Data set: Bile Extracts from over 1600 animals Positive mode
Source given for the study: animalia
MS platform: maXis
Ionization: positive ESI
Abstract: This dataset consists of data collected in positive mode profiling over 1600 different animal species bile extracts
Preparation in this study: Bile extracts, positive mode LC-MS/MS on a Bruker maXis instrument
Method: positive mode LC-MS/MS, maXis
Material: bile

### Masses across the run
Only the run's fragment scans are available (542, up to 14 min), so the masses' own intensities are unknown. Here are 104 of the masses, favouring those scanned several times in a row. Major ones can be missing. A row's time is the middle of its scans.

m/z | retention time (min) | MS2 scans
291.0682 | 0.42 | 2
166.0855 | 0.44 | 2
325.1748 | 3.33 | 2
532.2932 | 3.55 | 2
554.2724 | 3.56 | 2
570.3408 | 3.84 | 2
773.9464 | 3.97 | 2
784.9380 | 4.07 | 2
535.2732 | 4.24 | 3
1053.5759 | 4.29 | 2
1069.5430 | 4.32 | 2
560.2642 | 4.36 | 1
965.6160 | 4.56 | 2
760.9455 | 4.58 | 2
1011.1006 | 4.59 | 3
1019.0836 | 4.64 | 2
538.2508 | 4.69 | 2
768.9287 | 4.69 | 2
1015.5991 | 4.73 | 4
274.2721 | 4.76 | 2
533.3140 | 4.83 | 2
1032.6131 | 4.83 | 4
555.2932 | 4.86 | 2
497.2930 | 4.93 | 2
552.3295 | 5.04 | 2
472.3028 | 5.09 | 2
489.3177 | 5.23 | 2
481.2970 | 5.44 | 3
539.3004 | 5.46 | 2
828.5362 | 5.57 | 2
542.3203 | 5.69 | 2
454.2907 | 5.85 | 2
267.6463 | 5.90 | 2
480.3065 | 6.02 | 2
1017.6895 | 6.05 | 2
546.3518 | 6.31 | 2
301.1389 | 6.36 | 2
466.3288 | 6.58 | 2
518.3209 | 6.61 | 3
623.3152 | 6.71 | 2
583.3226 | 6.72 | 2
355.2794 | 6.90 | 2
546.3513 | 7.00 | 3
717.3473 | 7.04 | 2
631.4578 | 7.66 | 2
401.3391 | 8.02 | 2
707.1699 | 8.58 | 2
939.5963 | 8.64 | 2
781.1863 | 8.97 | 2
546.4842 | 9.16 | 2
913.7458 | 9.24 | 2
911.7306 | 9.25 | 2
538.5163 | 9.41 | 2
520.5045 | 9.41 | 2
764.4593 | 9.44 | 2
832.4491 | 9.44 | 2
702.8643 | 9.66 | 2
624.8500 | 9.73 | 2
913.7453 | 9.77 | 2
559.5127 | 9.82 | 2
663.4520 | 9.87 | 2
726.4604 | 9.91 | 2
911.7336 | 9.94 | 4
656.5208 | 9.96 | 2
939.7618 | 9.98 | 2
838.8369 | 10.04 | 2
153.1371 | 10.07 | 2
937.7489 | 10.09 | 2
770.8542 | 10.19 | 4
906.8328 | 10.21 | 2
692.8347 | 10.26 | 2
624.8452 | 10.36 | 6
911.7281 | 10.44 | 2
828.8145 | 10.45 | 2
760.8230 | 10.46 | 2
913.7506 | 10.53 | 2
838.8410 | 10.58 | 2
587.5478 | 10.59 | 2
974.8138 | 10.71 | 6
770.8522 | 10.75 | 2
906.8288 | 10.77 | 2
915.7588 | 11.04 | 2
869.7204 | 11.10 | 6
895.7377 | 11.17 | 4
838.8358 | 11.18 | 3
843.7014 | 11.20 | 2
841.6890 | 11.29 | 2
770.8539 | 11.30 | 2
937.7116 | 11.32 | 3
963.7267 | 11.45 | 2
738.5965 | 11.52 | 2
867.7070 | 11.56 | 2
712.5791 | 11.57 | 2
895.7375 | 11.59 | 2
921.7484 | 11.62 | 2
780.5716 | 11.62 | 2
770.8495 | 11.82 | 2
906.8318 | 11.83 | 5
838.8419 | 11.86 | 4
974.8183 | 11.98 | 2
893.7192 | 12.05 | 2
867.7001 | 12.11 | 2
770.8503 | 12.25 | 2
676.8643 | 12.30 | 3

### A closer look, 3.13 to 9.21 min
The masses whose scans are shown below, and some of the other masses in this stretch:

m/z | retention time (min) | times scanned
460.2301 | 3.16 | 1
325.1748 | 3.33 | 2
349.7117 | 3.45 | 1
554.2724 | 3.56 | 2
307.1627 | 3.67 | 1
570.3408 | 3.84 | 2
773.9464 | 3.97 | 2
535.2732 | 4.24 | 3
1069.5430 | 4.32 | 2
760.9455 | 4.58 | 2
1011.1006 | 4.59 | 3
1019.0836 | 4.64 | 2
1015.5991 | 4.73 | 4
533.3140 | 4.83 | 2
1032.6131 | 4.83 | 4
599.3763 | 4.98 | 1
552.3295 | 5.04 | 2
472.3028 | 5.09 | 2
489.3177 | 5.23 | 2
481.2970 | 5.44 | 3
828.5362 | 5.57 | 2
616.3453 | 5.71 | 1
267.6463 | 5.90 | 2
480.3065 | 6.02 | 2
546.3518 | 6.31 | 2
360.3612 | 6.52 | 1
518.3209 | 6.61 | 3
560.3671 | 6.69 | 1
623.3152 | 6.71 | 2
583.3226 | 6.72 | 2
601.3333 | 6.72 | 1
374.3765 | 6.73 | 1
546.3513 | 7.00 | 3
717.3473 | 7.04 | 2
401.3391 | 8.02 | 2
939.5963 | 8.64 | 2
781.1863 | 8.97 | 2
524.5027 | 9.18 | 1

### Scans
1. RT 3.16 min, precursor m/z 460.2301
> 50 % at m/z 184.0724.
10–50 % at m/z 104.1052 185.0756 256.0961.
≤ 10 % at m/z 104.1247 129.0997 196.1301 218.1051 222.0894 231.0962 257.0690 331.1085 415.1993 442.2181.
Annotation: By mass alone: 104.1052 C5H14NO+.

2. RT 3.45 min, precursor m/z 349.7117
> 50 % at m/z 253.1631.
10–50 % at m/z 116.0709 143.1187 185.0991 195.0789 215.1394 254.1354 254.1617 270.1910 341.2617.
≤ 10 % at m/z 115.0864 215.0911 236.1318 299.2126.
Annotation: By mass alone: 116.0709 C5H10NO2+, 115.0864 C5H11N2O+.

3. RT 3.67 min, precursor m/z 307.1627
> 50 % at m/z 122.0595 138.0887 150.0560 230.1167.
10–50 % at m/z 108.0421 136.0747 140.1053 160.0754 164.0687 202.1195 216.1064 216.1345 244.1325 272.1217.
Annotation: The ion is C16H23N2O4+.

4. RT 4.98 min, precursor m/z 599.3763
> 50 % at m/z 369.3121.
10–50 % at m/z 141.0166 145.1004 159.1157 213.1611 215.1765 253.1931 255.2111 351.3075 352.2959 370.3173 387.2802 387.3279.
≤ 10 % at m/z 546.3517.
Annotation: C32H55O10+; most likely C32H54O10 as [M+H]+. No structure assigned. Class: Steroids and steroid derivatives.

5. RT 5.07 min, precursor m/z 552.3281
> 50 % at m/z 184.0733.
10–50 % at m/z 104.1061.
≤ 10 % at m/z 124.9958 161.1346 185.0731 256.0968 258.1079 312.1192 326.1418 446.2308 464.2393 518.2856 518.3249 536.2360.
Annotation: C26H51NO9P+; most likely C26H50NO9P as [M+H]+. No structure assigned. Class: Glycerophospholipids.

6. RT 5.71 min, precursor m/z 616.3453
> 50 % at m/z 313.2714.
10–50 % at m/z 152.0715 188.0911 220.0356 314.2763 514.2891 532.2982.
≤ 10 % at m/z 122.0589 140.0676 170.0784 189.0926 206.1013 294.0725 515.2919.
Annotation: Peaks explained: 532.2982 C26H47NO8P+, 514.2891 C26H45NO7P+, 313.2714 C19H37O3+, 220.0356 C7H11NO5P+, 188.0911 C8H14NO4+, 122.0589 C7H8NO+. C27H55NO12P+; most likely C27H54NO12P as [M+H]+. No structure assigned. Class: Glycerophospholipids.
Candidates for C27H54NO12P [M+H]+, with the chance of each:
- CCCCCCCCCCCCCCCC(=O)OCC(O)COP(=O)(O)OCCNCC1(O)OCC(O)C(O)C1O 0.41
- CCCCCCCCCCCCCCCC(=O)OC(CO)COP(=O)(O)OCCNCC1(O)OCC(O)C(O)C1O 0.13
- other 0.46

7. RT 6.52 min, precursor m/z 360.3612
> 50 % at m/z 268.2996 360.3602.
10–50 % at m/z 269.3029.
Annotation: Tentatively Cetalkonium, CCCCCCCCCCCCCCCC[N+](C)(C)Cc1ccccc1 or a related isomer (C25H46N, [M]+). Class: Benzene and substituted derivatives.

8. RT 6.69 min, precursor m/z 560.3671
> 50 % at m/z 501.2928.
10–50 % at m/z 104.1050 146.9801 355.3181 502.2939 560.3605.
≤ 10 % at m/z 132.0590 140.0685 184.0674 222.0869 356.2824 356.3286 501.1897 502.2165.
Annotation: Neutral losses: C3H9N to 501.2928. C27H56NNaO7P+; most likely C27H56NO7P as [M+Na]+. No structure assigned. Class: Glycerophospholipids.

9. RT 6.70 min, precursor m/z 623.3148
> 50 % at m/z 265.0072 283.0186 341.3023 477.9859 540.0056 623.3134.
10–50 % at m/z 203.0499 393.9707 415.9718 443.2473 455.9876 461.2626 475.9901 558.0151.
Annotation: Neutral losses: C6H10O5 to 461.2626. Ion formula probably C27H53NaO12P+. This scan alone may not settle the call.

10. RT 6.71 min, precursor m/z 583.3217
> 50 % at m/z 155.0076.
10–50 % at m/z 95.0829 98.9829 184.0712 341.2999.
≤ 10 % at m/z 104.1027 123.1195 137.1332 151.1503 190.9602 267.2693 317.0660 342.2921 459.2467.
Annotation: Ion formula probably C27H52O11P+. Another ion of the same compound would help confirm this. Some main peaks are unassigned, so the spectrum may be mixed.

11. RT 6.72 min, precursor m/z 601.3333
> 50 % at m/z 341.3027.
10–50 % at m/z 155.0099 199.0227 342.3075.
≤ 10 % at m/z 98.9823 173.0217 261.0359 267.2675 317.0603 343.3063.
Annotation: Probably LPI 18:0, C27H53O12P, as [M+H]+.

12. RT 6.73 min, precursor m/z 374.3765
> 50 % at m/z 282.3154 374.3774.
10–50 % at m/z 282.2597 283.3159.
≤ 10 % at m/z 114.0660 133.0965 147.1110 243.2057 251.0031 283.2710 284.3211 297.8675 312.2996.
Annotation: C26H48N+; most likely C26H48N as [M]+. No structure assigned. Class: Benzene and substituted derivatives.
Candidates for C26H48N [M]+, with the chance of each:
- benzyl-heptadecyl-dimethylazanium, CCCCCCCCCCCCCCCCC[N+](C)(C)Cc1ccccc1 0.39
- benzyl-decyl-methyl-octylazanium, CCCCCCCCCC[N+](C)(CCCCCCCC)Cc1ccccc1 0.05
- benzyl-methyl-di(nonyl)azanium, CCCCCCCCC[N+](C)(CCCCCCCCC)Cc1ccccc1 0.04
- other 0.52

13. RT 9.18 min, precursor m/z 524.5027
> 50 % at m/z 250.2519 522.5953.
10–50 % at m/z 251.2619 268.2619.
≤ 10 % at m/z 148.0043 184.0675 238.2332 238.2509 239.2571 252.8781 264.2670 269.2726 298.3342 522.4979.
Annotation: C33H66NO3+; most likely C33H65NO3 as [M+H]+. No structure assigned. Class: Sphingolipids.

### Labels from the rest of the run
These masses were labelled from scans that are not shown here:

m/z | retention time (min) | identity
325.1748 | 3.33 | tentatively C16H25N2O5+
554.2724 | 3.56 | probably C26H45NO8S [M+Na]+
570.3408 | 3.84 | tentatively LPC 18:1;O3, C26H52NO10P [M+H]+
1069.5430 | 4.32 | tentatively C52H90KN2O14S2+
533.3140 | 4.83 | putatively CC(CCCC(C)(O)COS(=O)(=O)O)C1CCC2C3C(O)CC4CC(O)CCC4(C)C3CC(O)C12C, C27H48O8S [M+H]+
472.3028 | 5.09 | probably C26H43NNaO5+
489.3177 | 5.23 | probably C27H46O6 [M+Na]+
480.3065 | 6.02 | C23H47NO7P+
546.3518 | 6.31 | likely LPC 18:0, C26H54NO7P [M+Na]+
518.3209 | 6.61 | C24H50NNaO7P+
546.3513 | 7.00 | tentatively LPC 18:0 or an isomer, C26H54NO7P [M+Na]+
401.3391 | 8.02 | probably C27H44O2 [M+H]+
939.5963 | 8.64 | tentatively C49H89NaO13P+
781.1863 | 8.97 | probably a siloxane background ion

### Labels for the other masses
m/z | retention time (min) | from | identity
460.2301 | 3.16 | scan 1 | unlabelled
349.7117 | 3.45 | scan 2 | unlabelled
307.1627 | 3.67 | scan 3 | C16H23N2O4+
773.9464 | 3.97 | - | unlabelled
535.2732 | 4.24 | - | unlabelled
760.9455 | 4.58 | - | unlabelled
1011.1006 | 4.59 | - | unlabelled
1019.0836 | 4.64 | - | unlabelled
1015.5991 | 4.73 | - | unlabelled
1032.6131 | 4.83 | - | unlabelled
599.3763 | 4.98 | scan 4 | probably C32H54O10 [M+H]+
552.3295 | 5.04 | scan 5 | probably C26H50NO9P [M+H]+
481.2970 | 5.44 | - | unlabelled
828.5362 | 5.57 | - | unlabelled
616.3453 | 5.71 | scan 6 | probably C27H54NO12P [M+H]+
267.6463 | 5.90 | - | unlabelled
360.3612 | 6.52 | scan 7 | tentatively Cetalkonium or an isomer, C25H46N [M]+, usually a lab contaminant
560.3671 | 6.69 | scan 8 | probably C27H56NO7P [M+Na]+
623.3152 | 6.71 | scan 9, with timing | probably [M+Na]+ of the molecule that gives 601.3333 (likely LPI 18:0)
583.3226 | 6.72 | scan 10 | tentatively C27H52O11P+ (the spectrum may be mixed)
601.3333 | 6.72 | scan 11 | likely LPI 18:0, C27H53O12P [M+H]+
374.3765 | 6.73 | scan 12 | probably C26H48N [M]+
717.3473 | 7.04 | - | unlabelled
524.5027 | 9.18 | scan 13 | probably C33H65NO3 [M+H]+

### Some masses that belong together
- At 6.72 min, 2 masses probably come from one molecule, likely LPI 18:0 (C27H53O12P): 601.3333 [M+H]+ and 623.3152 [M+Na]+.